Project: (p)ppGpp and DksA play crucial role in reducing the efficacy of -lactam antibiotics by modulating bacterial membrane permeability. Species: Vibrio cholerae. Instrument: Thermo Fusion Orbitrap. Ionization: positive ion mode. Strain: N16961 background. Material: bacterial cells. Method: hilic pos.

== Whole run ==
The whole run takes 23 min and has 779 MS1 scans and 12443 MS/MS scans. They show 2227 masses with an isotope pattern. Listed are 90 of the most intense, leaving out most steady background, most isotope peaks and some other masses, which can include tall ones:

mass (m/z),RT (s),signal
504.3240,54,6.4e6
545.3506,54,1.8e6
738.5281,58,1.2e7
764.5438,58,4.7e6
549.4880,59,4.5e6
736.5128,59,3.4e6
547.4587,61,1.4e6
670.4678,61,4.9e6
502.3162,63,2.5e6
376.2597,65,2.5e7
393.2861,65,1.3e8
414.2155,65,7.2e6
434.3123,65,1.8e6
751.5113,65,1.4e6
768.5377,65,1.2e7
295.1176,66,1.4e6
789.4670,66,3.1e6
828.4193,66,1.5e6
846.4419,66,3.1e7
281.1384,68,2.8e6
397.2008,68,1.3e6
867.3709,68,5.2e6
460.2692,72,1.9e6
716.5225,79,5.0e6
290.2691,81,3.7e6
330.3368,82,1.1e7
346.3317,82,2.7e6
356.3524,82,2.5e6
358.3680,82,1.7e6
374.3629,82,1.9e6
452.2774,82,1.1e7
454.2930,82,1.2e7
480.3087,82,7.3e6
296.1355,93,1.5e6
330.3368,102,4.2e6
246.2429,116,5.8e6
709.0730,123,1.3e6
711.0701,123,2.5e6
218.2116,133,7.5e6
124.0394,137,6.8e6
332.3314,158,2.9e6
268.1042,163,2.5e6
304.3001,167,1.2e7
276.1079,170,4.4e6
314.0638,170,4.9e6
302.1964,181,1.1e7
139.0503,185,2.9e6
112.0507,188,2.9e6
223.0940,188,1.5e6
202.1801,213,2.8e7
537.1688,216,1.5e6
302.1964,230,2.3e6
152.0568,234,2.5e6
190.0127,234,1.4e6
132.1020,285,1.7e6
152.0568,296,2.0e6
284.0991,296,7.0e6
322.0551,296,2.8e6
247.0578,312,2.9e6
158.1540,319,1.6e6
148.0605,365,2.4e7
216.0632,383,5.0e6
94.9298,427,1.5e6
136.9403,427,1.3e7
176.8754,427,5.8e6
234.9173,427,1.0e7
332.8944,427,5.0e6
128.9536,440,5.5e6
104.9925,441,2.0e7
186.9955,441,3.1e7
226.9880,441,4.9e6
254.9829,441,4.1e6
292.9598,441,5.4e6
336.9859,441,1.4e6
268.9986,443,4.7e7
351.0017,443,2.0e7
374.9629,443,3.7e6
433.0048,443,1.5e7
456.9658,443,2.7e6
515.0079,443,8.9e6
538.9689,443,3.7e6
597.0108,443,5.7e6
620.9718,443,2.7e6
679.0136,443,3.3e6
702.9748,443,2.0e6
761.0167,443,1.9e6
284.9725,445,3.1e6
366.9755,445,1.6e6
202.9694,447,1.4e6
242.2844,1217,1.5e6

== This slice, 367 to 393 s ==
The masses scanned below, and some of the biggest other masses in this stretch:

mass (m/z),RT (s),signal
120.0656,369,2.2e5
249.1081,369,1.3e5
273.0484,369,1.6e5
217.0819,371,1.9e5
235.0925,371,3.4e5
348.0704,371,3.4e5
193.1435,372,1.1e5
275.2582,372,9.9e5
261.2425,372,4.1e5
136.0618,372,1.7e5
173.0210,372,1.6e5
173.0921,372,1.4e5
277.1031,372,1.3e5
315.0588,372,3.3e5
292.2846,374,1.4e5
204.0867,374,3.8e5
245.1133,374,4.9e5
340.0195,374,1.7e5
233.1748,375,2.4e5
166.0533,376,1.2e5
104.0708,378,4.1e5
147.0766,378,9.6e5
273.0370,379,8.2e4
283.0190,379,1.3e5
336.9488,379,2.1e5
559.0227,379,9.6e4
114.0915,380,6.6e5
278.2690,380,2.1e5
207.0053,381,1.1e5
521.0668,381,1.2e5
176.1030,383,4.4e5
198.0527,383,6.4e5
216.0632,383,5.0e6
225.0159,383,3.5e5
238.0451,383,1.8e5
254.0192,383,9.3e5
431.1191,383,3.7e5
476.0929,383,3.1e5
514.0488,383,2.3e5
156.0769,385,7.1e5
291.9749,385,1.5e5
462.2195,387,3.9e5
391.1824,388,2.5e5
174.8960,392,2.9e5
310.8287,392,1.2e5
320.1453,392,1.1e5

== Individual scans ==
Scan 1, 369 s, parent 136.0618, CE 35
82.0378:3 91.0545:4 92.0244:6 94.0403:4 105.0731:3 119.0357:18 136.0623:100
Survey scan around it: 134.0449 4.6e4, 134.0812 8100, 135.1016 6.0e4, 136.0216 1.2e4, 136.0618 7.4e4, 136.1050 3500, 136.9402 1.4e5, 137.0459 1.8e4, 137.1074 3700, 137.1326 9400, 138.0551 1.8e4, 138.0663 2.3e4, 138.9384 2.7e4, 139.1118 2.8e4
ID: The ion is C5H6N5+. (p = 1.00). Likely class: Imidazopyrimidines. May be an in-source fragment.
Assigned peaks: 92.0244: C4H2N3+ (CH4N2 lost) | 94.0403: C4H4N3+ (CH2N2 lost) | 119.0357: C5H3N4+ (NH3 lost) | 136.0623: C5H6N5+ (precursor)

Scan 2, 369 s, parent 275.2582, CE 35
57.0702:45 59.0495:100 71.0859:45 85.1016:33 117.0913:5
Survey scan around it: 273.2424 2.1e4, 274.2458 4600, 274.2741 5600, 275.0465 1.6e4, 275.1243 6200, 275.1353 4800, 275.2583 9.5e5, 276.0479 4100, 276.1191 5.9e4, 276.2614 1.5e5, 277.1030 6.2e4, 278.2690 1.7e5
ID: Ion C16H35O3+, likely [M+H]+ of C16H34O3; structure open. (p = 0.99).
Assigned peaks: 57.0702: C4H9+ | 59.0495: C3H7O+ | 71.0859: C5H11+ | 85.1016: C6H13+ (C10H22O3 lost) | 117.0913: C6H13O2+ (C10H22O lost)
Possible structures for C16H34O3 [M+H]+ (probability): 0.11 1-(1-decoxypropan-2-yloxy)propan-2-ol, CCCCCCCCCCOCC(C)OCC(C)O | 0.08 CC(C)CCCC(C)CCOCC(C)OCC(C)O (in silico) | 0.81 not listed

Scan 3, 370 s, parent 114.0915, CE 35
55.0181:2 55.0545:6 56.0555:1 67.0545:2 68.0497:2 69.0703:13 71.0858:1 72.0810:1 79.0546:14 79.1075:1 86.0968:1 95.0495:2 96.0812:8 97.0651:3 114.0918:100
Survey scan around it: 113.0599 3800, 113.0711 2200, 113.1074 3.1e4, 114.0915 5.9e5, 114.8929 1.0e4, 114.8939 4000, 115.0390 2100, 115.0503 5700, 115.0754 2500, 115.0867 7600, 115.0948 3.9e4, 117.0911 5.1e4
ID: The ion is C6H12NO+. (p = 1.00).
Assigned peaks: 55.0181: C3H3O+ (C3H9N lost) | 55.0545: C4H7+ (C2H5NO lost) | 67.0545: C5H7+ (CH5NO lost) | 68.0497: C4H6N+ (C2H6O lost) | 69.0703: C5H9+ (CH3NO lost) | 71.0858: C5H11+ (HNCO lost) | 72.0810: C4H10N+ (C2H2O lost) | 79.0546: C6H7+ (H2O + NH3 lost) | 86.0968: C5H12N+ (CO lost) | 96.0812: C6H10N+ (H2O lost) | 97.0651: C6H9O+ (NH3 lost) | 114.0918: C6H12NO+ (precursor)

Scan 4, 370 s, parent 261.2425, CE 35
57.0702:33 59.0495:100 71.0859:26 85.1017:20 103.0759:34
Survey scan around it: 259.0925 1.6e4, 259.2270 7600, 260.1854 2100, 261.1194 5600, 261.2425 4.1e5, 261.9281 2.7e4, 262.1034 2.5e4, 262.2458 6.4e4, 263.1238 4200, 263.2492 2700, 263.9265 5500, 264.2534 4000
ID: Ion C15H33O3+, likely [M+H]+ of C15H32O3; structure open. (p = 0.96). Likely class: Organooxygen compounds.
Assigned peaks: 57.0702: C4H9+ | 59.0495: C3H7O+ | 71.0859: C5H11+ (C10H22O3 lost) | 85.1017: C6H13+ (C9H20O3 lost) | 103.0759: C5H11O2+ (C10H22O lost)
Possible structures for C15H32O3 [M+H]+ (probability): 0.45 1-[2-(2-methoxyethoxy)ethoxy]decane, CCCCCCCCCCOCCOCCOC | 0.55 not listed

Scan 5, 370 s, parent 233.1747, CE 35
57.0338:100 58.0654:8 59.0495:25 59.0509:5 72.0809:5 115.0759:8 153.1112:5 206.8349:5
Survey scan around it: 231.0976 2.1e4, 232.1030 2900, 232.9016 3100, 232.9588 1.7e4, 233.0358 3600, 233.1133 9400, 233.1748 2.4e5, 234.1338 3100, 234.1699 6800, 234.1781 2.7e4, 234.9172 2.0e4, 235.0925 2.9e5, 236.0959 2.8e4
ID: The ion is C12H25O4+. (p = 0.98).
Assigned peaks: 57.0338: C3H5O+ (C9H20O3 lost) | 59.0495: C3H7O+ (C9H18O3 lost) | 115.0759: C6H11O2+ (C6H14O2 lost)
Possible structures (probability): 0.05 C=CCOCC(C)OCC(C)OCC(C)O as [M+H]+ | 0.05 Tetrapropylene glycol, CC(O)COC(C)COC(C)COC(C)CO as [M+H-H2O]+ | 0.90 not listed

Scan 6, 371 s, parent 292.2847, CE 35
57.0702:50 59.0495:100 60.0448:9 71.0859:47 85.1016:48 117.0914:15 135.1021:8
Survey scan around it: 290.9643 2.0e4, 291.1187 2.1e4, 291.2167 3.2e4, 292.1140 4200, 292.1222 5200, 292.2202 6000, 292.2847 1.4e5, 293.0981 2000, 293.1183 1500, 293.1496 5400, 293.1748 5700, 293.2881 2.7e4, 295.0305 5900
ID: Ion C16H38NO3+, likely [M+NH4]+ of C16H34O3; structure open. (p = 0.95).
Assigned peaks: 57.0702: C4H9+ | 59.0495: C3H7O+ | 71.0859: C5H11+ | 85.1016: C6H13+ | 117.0914: C6H13O2+ | 135.1021: C6H15O3+ (C10H23N lost)

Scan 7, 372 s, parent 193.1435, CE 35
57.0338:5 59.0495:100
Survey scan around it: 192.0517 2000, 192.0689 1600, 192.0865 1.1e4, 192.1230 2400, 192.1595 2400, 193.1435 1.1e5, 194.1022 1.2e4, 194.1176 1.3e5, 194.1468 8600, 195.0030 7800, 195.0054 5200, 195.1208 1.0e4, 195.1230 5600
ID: The ion is C9H21O4+. (p = 0.94).
Assigned peaks: 57.0338: C3H5O+ | 59.0495: C3H7O+ (C6H14O3 lost)
Possible structures for C9H20O4 [M+H]+ (probability): 0.26 2-[2-(2-hydroxypropoxy)propoxy]propan-1-ol, CC(O)COC(C)COC(C)CO | 0.11 3-[3-(3-hydroxypropoxy)propoxy]propan-1-ol, OCCCOCCCOCCCO | 0.04 CC(CO)OCCCOCCCO (in silico) | 0.59 not listed

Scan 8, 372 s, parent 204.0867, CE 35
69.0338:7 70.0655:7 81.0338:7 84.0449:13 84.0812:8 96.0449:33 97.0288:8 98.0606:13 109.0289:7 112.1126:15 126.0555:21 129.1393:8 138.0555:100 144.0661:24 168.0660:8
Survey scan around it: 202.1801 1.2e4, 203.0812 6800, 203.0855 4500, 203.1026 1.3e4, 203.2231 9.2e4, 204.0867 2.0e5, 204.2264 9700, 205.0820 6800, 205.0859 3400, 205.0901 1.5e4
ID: The ion is C8H14NO5+. (p = 1.00). Likely class: Organooxygen compounds.
Assigned peaks: 69.0338: C4H5O+ (C4H9NO4 lost) | 70.0655: C4H8N+ (C4H6O5 lost) | 81.0338: C5H5O+ (C3H9NO4 lost) | 84.0449: C4H6NO+ (C4H8O4 lost) | 84.0812: C5H10N+ (C3H4O5 lost) | 96.0449: C5H6NO+ (C3H8O4 lost) | 97.0288: C5H5O2+ (C3H9NO3 lost) | 98.0606: C5H8NO+ (C3H6O4 lost) | 109.0289: C6H5O2+ | 126.0555: C6H8NO2+ (C2H6O3 lost) | 138.0555: C7H8NO2+ | 144.0661: C6H10NO3+ (C2H4O2 lost) | 168.0660: C8H10NO3+ (2 H2O lost)

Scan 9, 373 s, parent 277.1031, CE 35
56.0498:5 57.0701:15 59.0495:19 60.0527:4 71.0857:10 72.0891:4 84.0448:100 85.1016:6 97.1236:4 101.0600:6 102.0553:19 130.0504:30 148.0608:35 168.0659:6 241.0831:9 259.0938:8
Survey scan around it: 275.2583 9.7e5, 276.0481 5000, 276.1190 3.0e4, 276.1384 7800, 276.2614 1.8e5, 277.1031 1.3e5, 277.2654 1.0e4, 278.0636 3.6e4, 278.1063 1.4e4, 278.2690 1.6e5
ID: Tentative: .gamma.-Glutamyl-L-glutamic Acid (C10H16N2O7, [M+H]+), NC(CCC(=O)NC(CCC(=O)O)C(=O)O)C(=O)O, or a close isomer. Belongs to Carboxylic acids and derivatives.
Assigned peaks: 56.0498: C3H6N+ | 84.0448: C4H6NO+ (C6H11NO6 lost) | 102.0553: C4H8NO2+ (C6H9NO5 lost) | 130.0504: C5H8NO3+ (C5H9NO4 lost) | 148.0608: C5H10NO4+ (C5H7NO3 lost) | 168.0659: C8H10NO3+ (C2H7NO4 lost) | 241.0831: C10H13N2O5+ (2 H2O lost) | 259.0938: C10H15N2O6+ (H2O lost)

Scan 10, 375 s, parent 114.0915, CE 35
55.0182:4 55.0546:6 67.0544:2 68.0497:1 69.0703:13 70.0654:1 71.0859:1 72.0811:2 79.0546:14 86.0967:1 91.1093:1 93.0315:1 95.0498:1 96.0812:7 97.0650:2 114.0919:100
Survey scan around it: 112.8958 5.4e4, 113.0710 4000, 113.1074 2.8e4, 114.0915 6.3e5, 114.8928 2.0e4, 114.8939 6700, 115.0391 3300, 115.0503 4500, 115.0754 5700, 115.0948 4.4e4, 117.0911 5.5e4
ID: The ion is C6H12NO+. (p = 1.00).
Assigned peaks: 55.0182: C3H3O+ (C3H9N lost) | 55.0546: C4H7+ (C2H5NO lost) | 67.0544: C5H7+ (CH5NO lost) | 68.0497: C4H6N+ (C2H6O lost) | 69.0703: C5H9+ (CH3NO lost) | 70.0654: C4H8N+ (C2H4O lost) | 71.0859: C5H11+ (HNCO lost) | 72.0811: C4H10N+ (C2H2O lost) | 79.0546: C6H7+ (H2O + NH3 lost) | 86.0967: C5H12N+ (CO lost) | 96.0812: C6H10N+ (H2O lost) | 97.0650: C6H9O+ (NH3 lost) | 114.0919: C6H12NO+ (precursor)

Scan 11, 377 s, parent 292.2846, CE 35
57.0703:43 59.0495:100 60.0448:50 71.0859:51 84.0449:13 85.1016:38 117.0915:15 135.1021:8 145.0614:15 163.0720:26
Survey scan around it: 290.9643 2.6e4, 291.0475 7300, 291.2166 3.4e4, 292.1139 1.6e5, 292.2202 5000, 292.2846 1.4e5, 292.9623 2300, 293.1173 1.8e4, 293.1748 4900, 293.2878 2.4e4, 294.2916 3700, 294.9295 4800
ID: The ion is C16H38NO3+. (p = 0.98).
Assigned peaks: 57.0703: C4H9+ | 59.0495: C3H7O+ | 71.0859: C5H11+ | 85.1016: C6H13+ | 117.0915: C6H13O2+ | 135.1021: C6H15O3+ (C10H23N lost)

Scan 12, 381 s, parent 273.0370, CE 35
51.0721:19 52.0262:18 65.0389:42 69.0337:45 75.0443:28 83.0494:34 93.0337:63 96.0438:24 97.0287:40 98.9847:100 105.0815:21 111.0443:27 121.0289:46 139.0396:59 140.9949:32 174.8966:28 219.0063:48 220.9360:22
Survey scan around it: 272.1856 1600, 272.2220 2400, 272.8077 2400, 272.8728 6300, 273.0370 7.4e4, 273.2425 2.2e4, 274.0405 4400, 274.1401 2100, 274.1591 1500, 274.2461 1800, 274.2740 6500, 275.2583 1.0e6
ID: Ion C7H14O9P+, likely [M+H]+ of C7H13O9P; structure open. (p = 0.89).
Assigned peaks: 65.0389: C5H5+ | 69.0337: C4H5O+ | 75.0443: C3H7O2+ (C4H7O7P lost) | 83.0494: C5H7O+ (C2H7O8P lost) | 93.0337: C6H5O+ | 97.0287: C5H5O2+ | 98.9847: H4O4P+ (C7H10O5 lost) | 111.0443: C6H7O2+ | 121.0289: C7H5O2+ | 139.0396: C7H7O3+ | 140.9949: C2H6O5P+ (C5H8O4 lost) | 219.0063: C7H8O6P+ (3 H2O lost)
Possible structures (probability): 0.07 C=C(C(=O)O)C(O)C(O)C(O)COP(=O)(O)O as [M+H]+ (in silico) | 0.03 Sedoheptulose 7-phosphate, O=C(CO)C(O)C(O)C(O)C(O)COP(=O)(O)O as [M+H-H2O]+ | 0.90 not listed

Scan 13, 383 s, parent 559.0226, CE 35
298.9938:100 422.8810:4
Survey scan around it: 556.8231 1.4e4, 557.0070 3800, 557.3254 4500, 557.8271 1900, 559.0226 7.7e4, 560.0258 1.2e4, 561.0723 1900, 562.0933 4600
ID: The ion is C12H26KO18P2+. Another ion of the same compound would help confirm this. (p = 0.97)

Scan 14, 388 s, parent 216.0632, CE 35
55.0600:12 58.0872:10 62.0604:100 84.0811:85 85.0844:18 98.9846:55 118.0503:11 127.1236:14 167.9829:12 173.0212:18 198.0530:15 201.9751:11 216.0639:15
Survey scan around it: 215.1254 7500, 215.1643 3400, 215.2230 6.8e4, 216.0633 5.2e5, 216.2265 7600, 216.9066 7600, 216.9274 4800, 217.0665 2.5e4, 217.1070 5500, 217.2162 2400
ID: Tentatively glycerol-3-phosphoethanolamine, NCCOP(=O)(O)OCC(O)CO (C5H14NO6P, [M+H]+). (p = 0.65). Likely class: Glycerophospholipids.
Assigned peaks: 62.0604: C2H8NO+ (C3H7O5P lost) | 84.0811: C5H10N+ | 98.9846: H4O4P+ (C5H11NO2 lost) | 118.0503: C4H8NO3+ | 173.0212: C3H10O6P+ (C2H5N lost) | 198.0530: C5H13NO5P+ (H2O lost) | 216.0639: C5H15NO6P+ (precursor)
Possible structures for C5H14NO6P [M+H]+ (probability): 0.65 glycerol-3-phosphoethanolamine, NCCOP(=O)(O)OCC(O)CO | 0.35 not listed

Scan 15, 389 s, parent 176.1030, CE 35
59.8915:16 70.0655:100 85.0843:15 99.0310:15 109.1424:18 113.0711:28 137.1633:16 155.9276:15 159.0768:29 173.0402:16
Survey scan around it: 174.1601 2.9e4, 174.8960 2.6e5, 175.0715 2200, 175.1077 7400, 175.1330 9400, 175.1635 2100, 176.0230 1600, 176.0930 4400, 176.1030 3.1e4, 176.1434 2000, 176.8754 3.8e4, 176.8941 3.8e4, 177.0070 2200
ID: Tentatively Citrulline, NC(=O)NCCCC(N)C(=O)O (C6H13N3O3, [M+H]+). (p = 0.57). Likely class: Carboxylic acids and derivatives. This scan alone may not settle the call.
Assigned peaks: 70.0655: C4H8N+ (C2H6N2O3 lost) | 113.0711: C5H9N2O+ (CH5NO2 lost) | 159.0768: C6H11N2O3+ (NH3 lost)
Possible structures for C6H13N3O3 [M+H]+ (probability): 0.57 Citrulline, NC(=O)NCCCC(N)C(=O)O | 0.43 not listed

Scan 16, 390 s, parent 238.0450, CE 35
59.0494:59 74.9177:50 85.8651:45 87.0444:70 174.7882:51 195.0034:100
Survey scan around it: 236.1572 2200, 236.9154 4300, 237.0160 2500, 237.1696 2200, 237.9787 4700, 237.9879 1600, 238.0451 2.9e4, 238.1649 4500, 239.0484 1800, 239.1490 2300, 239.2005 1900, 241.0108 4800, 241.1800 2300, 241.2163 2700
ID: Appears at about the same time as scan 14, and the two masses fit one molecule, C5H14NO6P, as [M+H]+ there and [M+Na]+ here. [M+Na]+ of C5H14NO6P, probably glycerol-3-phosphoethanolamine, NCCOP(=O)(O)OCC(O)CO. (p = 0.82).
Assigned peaks: 59.0494: C3H7O+ (C2H7NNaO5P lost) | 87.0444: C4H7O2+ | 195.0034: C3H9NaO6P+ (C2H5N lost)
Possible structures for C5H14NO6P [M+Na]+ (probability): 0.82 glycerol-3-phosphoethanolamine, NCCOP(=O)(O)OCC(O)CO | 0.18 not listed

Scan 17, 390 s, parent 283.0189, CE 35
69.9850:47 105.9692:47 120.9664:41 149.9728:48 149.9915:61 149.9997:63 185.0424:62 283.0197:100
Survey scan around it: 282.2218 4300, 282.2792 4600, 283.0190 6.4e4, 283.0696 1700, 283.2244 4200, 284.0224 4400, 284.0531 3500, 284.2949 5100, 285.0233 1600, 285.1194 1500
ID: The ion is C6H13NaO9P+. This scan alone may not settle the call.

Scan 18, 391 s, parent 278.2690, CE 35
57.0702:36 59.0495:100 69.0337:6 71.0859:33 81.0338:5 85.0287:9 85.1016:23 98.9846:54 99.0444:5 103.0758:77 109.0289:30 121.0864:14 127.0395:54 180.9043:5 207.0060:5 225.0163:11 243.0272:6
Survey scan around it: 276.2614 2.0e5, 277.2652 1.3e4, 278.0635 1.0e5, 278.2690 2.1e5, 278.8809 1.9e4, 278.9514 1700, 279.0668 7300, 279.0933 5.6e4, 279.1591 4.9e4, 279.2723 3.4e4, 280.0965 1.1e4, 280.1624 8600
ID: [M+NH4]+ of C15H32O3; a weak lead is 1-[2-(2-methoxyethoxy)ethoxy]decane, CCCCCCCCCCOCCOCCOC or something close to it. (p = 0.63).
Assigned peaks: 57.0702: C4H9+ | 59.0495: C3H7O+ | 69.0337: C4H5O+ | 71.0859: C5H11+ | 85.1016: C6H13+ | 103.0758: C5H11O2+ | 121.0864: C5H13O3+ (C10H23N lost)

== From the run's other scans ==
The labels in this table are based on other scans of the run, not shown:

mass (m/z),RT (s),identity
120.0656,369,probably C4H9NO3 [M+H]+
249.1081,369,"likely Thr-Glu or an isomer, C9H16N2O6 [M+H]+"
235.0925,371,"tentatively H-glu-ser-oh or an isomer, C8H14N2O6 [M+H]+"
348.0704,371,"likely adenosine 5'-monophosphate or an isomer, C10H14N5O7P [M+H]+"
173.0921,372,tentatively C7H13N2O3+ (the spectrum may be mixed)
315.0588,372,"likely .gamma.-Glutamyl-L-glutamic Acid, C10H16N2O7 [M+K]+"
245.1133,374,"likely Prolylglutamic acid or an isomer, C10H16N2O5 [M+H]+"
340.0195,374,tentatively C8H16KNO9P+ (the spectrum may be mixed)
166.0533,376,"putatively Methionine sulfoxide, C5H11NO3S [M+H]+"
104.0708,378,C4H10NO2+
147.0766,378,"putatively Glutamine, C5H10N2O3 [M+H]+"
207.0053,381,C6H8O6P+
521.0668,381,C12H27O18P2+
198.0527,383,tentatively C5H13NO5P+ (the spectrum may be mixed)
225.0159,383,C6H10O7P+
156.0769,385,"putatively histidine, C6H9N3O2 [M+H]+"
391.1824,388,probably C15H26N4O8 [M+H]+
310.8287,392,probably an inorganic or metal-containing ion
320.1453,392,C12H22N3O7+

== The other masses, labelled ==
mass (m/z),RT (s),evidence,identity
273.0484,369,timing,probably [M+K]+ of the molecule that gives 235.0925 (tentatively H-glu-ser-oh or an isomer)
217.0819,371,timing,probably [M+H-H2O]+ of the molecule that gives 235.0925 (tentatively H-glu-ser-oh or an isomer)
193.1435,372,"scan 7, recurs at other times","C9H21O4+ (perhaps background, or a peak's tail)"
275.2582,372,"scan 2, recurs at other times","probably C16H34O3 [M+H]+ (perhaps background, or a peak's tail)"
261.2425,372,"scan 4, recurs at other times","probably C15H32O3 [M+H]+ (perhaps background, or a peak's tail)"
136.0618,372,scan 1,C5H6N5+
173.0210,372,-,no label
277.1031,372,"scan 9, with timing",probably [M+H]+ of the molecule that gives 315.0588 (likely .gamma.-Glutamyl-L-glutamic Acid)
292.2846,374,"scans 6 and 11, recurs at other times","probably C16H34O3 [M+NH4]+ (perhaps background, or a peak's tail)"
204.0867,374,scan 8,C8H14NO5+
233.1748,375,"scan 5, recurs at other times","C12H25O4+ (perhaps background, or a peak's tail)"
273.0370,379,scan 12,probably C7H13O9P [M+H]+
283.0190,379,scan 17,probably C6H13NaO9P+
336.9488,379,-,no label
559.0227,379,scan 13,probably C12H26KO18P2+
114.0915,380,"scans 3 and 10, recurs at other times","C6H12NO+ (perhaps background, or a peak's tail)"
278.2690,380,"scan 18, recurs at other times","tentatively 1-[2-(2-methoxyethoxy)ethoxy]decane or an isomer, C15H32O3 [M+NH4]+, usually a lab contaminant (perhaps background, or a peak's tail)"
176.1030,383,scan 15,"tentatively Citrulline, C6H13N3O3 [M+H]+"
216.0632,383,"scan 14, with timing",probably [M+H]+ of the molecule that gives 238.0451 (likely glycerol-3-phosphoethanolamine)
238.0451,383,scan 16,"likely glycerol-3-phosphoethanolamine, C5H14NO6P [M+Na]+"
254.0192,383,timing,probably [M+K]+ of the molecule that gives 238.0451 (likely glycerol-3-phosphoethanolamine)
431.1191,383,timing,probably [2M+H]+ of the molecule that gives 238.0451 (likely glycerol-3-phosphoethanolamine)
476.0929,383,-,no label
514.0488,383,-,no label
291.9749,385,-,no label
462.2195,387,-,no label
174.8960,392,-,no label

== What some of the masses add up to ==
- At 371 s, 3 masses probably come from one molecule, tentatively H-glu-ser-oh or an isomer (C8H14N2O6): 235.0925 [M+H]+, 273.0484 [M+K]+ and 217.0819 [M+H-H2O]+.
- At 372 s, 2 masses probably come from one molecule, likely .gamma.-Glutamyl-L-glutamic Acid (C10H16N2O7): 315.0588 [M+K]+ and 277.1031 [M+H]+.
- At 383 s, 4 masses probably come from one molecule, likely glycerol-3-phosphoethanolamine (C5H14NO6P): 238.0451 [M+Na]+, 216.0632 [M+H]+, 254.0192 [M+K]+ and 431.1191 [2M+H]+.